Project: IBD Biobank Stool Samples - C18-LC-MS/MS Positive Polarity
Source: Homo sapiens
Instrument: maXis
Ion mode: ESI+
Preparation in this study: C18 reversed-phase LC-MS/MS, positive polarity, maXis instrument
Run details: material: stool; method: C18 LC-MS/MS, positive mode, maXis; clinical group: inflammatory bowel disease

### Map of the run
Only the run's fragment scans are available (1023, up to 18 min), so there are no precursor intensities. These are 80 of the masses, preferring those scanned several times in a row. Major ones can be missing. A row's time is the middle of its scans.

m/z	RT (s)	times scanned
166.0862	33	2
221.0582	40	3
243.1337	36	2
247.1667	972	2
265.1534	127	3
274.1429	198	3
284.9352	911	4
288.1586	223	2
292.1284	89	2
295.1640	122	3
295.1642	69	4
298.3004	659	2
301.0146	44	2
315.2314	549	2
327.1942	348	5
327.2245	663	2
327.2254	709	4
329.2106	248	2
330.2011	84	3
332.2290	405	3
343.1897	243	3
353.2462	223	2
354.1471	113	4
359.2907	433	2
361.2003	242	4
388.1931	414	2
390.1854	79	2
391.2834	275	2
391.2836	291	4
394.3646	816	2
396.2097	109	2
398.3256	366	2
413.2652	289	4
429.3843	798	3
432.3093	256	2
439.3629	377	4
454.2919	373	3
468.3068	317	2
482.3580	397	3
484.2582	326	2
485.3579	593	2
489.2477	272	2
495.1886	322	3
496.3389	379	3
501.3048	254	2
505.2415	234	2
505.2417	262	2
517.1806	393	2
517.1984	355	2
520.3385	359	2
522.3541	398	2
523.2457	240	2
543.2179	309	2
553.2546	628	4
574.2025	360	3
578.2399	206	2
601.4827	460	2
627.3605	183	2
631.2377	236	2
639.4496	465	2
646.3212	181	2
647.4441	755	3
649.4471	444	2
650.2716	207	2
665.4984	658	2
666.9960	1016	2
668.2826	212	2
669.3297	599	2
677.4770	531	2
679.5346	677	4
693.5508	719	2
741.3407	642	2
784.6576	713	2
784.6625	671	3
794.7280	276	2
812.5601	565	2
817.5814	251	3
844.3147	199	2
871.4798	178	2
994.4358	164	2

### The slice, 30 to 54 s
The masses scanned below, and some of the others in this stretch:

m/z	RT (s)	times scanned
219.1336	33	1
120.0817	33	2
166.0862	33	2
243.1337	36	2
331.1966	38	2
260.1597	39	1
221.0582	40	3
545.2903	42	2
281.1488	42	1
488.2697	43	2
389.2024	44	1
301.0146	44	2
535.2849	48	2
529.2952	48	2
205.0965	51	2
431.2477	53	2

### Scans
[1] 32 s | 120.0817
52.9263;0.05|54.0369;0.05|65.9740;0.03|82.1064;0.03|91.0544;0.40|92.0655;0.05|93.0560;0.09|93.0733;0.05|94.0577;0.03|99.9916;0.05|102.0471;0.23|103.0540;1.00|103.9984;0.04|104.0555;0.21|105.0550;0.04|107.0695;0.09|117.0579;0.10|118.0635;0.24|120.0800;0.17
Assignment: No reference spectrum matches. No formula scored well. Mass differences fit NH3 to 103.0540. Small ions: 103.0540 C8H7+, 91.0544 C7H7+. Possible markers: 91.0544 (benzyl or tropylium).

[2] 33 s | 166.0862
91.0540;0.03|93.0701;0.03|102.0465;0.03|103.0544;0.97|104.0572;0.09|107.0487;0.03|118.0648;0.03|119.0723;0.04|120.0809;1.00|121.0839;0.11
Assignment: Phenylalanine, C9H11NO2, [M+H]+, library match (level 2). SMILES NC(Cc1ccccc1)C(=O)O.
Fragment ions:
91.0540 = C7H7+ benzyl/tropylium
93.0701 = C7H9+
103.0544 = C8H7+
107.0487 = C7H7O+
118.0648 = C8H8N+
120.0809 = C8H10N+ phenylalanine immonium

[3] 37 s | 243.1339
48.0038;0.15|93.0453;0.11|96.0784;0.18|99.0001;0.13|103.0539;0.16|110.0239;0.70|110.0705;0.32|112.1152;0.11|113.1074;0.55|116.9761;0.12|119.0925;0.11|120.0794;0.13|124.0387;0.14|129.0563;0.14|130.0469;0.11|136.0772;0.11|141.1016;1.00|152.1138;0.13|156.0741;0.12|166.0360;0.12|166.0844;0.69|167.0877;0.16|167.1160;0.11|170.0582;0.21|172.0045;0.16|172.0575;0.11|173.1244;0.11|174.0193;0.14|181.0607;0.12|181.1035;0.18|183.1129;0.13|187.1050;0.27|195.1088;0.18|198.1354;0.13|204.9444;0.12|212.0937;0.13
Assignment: Best ion formula, uncertain: C11H19N2O4+. A better scan would help confirm this.

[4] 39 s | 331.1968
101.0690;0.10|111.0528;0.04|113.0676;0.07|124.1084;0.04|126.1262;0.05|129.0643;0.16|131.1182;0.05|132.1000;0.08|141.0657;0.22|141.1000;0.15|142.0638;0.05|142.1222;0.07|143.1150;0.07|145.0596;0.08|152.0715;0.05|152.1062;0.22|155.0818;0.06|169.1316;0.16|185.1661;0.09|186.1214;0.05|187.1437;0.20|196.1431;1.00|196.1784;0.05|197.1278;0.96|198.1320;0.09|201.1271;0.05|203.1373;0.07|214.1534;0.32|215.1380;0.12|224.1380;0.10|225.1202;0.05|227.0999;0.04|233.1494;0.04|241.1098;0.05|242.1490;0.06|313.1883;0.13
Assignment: Ion C14H27N4O5+, likely [M+H]+ of C14H26N4O5; structure open.
Possible structures for C14H26N4O5 [M+H]+ (probability):
Gln-Leu-Ala, CC(C)CC(NC(=O)C(N)CCC(N)=O)C(=O)NC(C)C(=O)O, p=0.45
Gln-Ile-Ala, CCC(C)C(NC(=O)C(N)CCC(N)=O)C(=O)NC(C)C(=O)O, p=0.11
none of these, p=0.44
Fragment ions:
126.1262 = C8H16N+
129.0643 = C5H9N2O2+
131.1182 = C6H15N2O+
141.0657 = C6H9N2O2+
142.0638 = C10H8N+
142.1222 = C8H16NO+
145.0596 = C5H9N2O3+
152.1062 = C9H14NO+
155.0818 = C7H11N2O2+
169.1316 = C9H17N2O+
186.1214 = C8H16N3O2+
187.1437 = C9H19N2O2+
196.1431 = C10H18N3O+
196.1784 = C11H22N3+
197.1278 = C10H17N2O2+
203.1373 = C9H19N2O3+
214.1534 = C10H20N3O2+
215.1380 = C10H19N2O3+
224.1380 = C11H18N3O2+
227.0999 = C10H15N2O4+
233.1494 = C10H21N2O4+
242.1490 = C11H20N3O3+

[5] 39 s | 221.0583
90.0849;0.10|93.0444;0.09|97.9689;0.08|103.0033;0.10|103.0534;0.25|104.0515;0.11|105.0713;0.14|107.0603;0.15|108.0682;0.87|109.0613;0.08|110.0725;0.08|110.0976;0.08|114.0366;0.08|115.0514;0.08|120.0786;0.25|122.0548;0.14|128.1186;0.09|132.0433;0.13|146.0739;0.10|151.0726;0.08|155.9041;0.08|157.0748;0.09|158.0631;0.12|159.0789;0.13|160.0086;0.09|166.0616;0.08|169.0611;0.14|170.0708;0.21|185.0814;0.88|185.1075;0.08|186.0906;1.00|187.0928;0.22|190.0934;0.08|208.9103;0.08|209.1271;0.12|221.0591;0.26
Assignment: Ion C10H10ClN4+, likely [M+H]+ of C10H9ClN4; structure open.

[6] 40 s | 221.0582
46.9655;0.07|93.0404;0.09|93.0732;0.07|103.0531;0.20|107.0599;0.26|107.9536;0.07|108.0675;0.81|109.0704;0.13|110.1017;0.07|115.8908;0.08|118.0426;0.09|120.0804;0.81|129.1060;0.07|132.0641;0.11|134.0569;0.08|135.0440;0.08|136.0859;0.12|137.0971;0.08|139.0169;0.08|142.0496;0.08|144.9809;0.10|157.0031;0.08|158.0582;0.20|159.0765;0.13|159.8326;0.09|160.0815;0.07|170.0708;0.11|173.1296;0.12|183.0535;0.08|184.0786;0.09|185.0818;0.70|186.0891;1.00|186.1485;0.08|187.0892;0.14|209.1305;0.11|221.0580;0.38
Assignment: Best ion formula, uncertain: C10H10ClN4+.
Fragment ions:
103.0531 = C8H7+
107.0599 = C6H7N2+
108.0675 = C6H8N2+•
120.0804 = C8H10N+
158.0582 = C8H6N4+•
170.0708 = C10H8N3+
185.0818 = C10H9N4+
186.0891 = C10H10N4+•
221.0580 = C10H10ClN4+ (precursor)

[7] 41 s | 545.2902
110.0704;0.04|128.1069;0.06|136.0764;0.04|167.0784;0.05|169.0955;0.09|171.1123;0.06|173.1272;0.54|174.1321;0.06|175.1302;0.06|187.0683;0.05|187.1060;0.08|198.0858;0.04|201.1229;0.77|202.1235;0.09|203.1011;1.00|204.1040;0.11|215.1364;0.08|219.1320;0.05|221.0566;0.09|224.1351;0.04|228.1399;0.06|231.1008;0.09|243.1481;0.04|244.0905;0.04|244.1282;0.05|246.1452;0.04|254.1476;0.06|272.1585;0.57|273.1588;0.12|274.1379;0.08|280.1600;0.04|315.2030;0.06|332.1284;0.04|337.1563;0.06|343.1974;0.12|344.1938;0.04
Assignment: Ion C23H41N6O9+, likely [M+H]+ of C23H40N6O9; structure open.
Possible structures for C23H40N6O9 [M+H]+ (probability):
CC(NC(=O)C(NC(=O)C(N)C(C)O)C(C)C)C(=O)NC(C)C(=O)N1CCCC1C(=O)NC(CO)C(=O)O, p=0.46
none of these, p=0.54
Fragment ions:
110.0704 = C5H8N3+
128.1069 = C7H14NO+
169.0955 = C8H13N2O2+
171.1123 = C8H15N2O2+
173.1272 = C8H17N2O2+
187.1060 = C8H15N2O3+
198.0858 = C8H12N3O3+
201.1229 = C9H17N2O3+
203.1011 = C8H15N2O4+
219.1320 = C9H19N2O4+
224.1351 = C6H18N5O4+
231.1008 = C14H15O3+
243.1481 = C15H19N2O+
244.0905 = C9H14N3O5+
244.1282 = C10H18N3O4+
254.1476 = C12H20N3O3+
272.1585 = C12H22N3O4+
273.1588 = C16H21N2O2+
274.1379 = C11H20N3O5+
280.1600 = C9H22N5O5+

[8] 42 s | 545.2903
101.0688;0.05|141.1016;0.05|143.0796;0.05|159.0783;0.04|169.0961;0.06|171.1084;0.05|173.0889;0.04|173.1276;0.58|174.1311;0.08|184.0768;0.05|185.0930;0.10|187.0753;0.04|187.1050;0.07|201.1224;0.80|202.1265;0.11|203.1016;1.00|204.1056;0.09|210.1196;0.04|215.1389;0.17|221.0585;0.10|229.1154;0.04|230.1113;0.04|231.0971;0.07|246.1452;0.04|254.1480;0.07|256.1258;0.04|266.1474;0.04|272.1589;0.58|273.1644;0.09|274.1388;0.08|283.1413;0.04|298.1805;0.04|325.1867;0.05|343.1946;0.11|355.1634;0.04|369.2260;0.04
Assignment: Ion C23H41N6O9+, likely [M+H]+ of C23H40N6O9; structure open. Class: Polypeptides.
Possible structures for C23H40N6O9 [M+H]+ (probability):
CC(NC(=O)C(NC(=O)C(N)C(C)O)C(C)C)C(=O)NC(C)C(=O)N1CCCC1C(=O)NC(CO)C(=O)O, p=0.46
none of these, p=0.54
Fragment ions:
141.1016 = C7H13N2O+
169.0961 = C8H13N2O2+
173.1276 = C8H17N2O2+
187.0753 = C12H11O2+
201.1224 = C9H17N2O3+
215.1389 = C10H19N2O3+
221.0585 = C15H9O2+
254.1480 = C12H20N3O3+
266.1474 = C13H20N3O3+
272.1589 = C12H22N3O4+
274.1388 = C11H20N3O5+
355.1634 = C20H23N2O4+

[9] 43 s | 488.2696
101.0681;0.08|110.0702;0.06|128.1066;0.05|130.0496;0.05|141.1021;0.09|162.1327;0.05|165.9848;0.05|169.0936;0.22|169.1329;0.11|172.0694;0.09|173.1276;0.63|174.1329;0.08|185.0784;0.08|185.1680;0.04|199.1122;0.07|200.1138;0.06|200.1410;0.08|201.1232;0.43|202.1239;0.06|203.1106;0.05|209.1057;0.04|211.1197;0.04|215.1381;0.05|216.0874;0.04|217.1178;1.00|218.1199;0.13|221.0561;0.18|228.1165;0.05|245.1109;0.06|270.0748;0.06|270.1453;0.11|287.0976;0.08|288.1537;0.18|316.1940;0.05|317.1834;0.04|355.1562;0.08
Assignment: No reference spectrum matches. No formula scored well. Small ions: 141.1021 C7H13N2O+, 130.0496 C5H8NO3+.

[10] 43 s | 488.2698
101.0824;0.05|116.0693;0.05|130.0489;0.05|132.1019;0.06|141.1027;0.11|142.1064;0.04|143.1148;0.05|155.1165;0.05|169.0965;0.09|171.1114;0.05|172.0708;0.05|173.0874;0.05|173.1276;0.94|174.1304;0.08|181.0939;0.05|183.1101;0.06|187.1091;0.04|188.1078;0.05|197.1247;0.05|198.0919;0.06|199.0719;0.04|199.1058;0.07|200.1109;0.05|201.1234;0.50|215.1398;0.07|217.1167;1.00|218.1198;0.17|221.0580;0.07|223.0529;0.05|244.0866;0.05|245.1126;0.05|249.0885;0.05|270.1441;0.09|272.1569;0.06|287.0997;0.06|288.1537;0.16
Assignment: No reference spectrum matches. No formula scored well. Small ions: 141.1027 C7H13N2O+, 132.1019 C6H14NO2+, 116.0693 C5H10NO2+.

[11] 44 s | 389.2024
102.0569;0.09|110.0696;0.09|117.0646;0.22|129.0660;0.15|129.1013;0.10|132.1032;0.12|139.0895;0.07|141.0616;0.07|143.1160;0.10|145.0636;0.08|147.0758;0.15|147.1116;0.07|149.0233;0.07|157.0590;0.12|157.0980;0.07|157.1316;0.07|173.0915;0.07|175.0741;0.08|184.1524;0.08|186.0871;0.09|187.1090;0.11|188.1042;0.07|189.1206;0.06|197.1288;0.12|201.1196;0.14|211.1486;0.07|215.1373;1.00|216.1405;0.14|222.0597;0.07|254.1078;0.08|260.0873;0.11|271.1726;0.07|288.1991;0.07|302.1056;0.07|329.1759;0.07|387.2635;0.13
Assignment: Best ion formula, uncertain: C16H29N4O7+.
Possible structures for C16H28N4O7 [M+H]+ (probability):
CC(=O)NCCCCC(NC(C)C(=O)NC(CCC(N)=O)C(=O)O)C(=O)O (in silico), p=0.09
Leu-Glu-Gln, CC(C)CC(N)C(=O)NC(CCC(=O)O)C(=O)NC(CCC(N)=O)C(=O)O, p=0.04
none of these, p=0.87
Fragment ions:
110.0696 = C5H8N3+
117.0646 = C4H9N2O2+
129.0660 = C5H9N2O2+
129.1013 = C6H13N2O+
143.1160 = C7H15N2O+
145.0636 = C10H9O+
147.0758 = C5H11N2O3+
147.1116 = C6H15N2O2+
149.0233 = C8H5O3+
157.0590 = C6H9N2O3+
157.1316 = C8H17N2O+
173.0915 = C7H13N2O3+
175.0741 = C11H11O2+
186.0871 = C7H12N3O3+
187.1090 = C11H13N3+•
197.1288 = C10H17N2O2+
215.1373 = C10H19N2O3+
222.0597 = C7H12NO7+
260.0873 = C9H14N3O6+

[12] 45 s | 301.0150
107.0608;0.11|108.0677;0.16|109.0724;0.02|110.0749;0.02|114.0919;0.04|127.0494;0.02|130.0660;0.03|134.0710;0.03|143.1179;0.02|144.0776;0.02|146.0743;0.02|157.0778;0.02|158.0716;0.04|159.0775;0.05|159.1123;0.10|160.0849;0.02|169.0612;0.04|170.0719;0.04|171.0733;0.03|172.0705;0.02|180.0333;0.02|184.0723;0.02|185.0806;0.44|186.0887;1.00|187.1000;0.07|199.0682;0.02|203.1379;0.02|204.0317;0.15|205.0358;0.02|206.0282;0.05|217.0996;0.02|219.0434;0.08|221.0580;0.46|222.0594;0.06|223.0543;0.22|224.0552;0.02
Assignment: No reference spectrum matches. Tentative formulas, best first: C10H10ClN4O3S+ 0.17. Mass differences fit SO3 to 221.0580.

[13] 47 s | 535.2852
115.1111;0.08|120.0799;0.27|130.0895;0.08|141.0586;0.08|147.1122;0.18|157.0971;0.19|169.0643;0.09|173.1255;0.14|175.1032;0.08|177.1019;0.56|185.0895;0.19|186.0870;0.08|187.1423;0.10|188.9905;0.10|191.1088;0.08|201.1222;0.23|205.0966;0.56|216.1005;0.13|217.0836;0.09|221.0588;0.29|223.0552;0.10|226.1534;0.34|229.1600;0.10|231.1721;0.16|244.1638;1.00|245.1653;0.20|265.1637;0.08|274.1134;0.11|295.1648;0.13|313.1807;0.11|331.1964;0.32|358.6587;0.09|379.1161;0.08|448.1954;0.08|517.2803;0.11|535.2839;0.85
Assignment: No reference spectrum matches. No formula scored well. Small ions: 120.0799 C8H10N+. Possible markers: 120.0799 (phenylalanine immonium).

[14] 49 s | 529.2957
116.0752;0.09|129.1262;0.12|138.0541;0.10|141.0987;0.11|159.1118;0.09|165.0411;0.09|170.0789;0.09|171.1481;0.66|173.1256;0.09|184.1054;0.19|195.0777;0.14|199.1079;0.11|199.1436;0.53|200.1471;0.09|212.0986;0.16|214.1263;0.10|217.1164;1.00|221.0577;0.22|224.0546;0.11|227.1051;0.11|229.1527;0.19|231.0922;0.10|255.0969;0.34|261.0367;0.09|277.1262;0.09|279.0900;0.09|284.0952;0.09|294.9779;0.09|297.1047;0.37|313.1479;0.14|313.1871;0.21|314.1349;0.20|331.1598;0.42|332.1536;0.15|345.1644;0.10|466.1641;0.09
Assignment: Ion C23H41N6O8+, likely [M+H]+ of C23H40N6O8; structure open. A better scan would help confirm this.
Possible structures for C23H40N6O8 [M+H]+ (probability):
CC(C)C(N)C(=O)NC(C(=O)NC(CC(N)=O)C(=O)N1CCCC1C(=O)NC(C(=O)O)C(C)O)C(C)C (in silico), p=0.11
none of these, p=0.89
Fragment ions:
129.1262 = C8H17O+
138.0541 = C7H8NO2+
159.1118 = C7H15N2O2+
171.1481 = C9H19N2O+
184.1054 = C6H12N6O+•
195.0777 = C12H9N3+•
199.1079 = C9H15N2O3+
199.1436 = C10H19N2O2+
217.1164 = C9H17N2O4+
221.0577 = C15H9O2+
227.1051 = C15H15O2+
229.1527 = C11H21N2O3+
313.1479 = C13H21N4O5+
331.1598 = C13H23N4O6+
332.1536 = C12H22N5O6+
345.1644 = C15H25N2O7+

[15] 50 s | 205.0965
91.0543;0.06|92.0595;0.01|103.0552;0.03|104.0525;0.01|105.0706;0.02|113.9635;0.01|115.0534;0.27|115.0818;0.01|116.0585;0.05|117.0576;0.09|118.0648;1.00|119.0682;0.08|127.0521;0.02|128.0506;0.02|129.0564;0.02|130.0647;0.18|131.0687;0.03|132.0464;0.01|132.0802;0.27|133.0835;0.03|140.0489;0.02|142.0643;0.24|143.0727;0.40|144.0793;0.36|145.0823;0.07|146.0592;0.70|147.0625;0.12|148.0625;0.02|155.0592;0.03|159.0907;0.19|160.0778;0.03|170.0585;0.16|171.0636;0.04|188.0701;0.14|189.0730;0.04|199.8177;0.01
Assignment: Neutral formula C11H12N2O2 ([M+H]+); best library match Tryptophan, SMILES NC(Cc1c[nH]c2ccccc12)C(=O)O.
Fragment ions:
91.0543 = C7H7+
115.0534 = C9H7+
118.0648 = C8H8N+
130.0647 = C9H8N+ indolylmethyl (quinolinium)
132.0802 = C9H10N+
142.0643 = C10H8N+
143.0727 = C10H9N+•
144.0793 = C10H10N+
146.0592 = C9H8NO+
159.0907 = C10H11N2+ tryptophan immonium
170.0585 = C11H8NO+
188.0701 = C11H10NO2+

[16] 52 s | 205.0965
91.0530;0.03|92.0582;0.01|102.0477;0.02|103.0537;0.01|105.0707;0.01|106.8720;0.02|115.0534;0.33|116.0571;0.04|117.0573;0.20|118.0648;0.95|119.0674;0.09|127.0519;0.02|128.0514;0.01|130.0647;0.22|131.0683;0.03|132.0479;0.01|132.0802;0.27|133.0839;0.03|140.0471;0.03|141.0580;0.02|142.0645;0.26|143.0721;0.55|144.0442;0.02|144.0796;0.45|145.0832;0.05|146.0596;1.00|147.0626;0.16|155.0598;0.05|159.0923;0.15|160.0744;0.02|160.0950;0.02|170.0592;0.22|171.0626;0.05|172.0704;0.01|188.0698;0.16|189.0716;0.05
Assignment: Neutral formula C11H12N2O2 ([M+H]+); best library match Tryptophan, SMILES NC(Cc1c[nH]c2ccccc12)C(=O)O.
Fragment ions:
91.0530 = C7H7+
115.0534 = C9H7+
117.0573 = C8H7N+•
118.0648 = C8H8N+
130.0647 = C9H8N+ indolylmethyl (quinolinium)
132.0802 = C9H10N+
142.0645 = C10H8N+
143.0721 = C10H9N+•
144.0796 = C10H10N+
146.0596 = C9H8NO+
170.0592 = C11H8NO+
188.0698 = C11H10NO2+

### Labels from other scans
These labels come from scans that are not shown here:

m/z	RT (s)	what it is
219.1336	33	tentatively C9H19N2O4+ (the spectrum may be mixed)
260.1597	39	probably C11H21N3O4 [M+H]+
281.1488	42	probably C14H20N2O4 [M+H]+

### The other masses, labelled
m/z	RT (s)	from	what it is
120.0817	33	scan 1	unknown
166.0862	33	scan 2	putatively Phenylalanine, C9H11NO2 [M+H]+
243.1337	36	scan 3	tentatively C11H19N2O4+
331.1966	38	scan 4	probably C14H26N4O5 [M+H]+
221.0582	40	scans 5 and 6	probably C10H9ClN4 [M+H]+
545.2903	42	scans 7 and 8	probably C23H40N6O9 [M+H]+
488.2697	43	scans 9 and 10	unknown
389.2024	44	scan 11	tentatively C16H29N4O7+
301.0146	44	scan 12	unknown
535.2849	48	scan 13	unknown
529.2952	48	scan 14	probably C23H40N6O8 [M+H]+
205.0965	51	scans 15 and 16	putatively Tryptophan, C11H12N2O2 [M+H]+
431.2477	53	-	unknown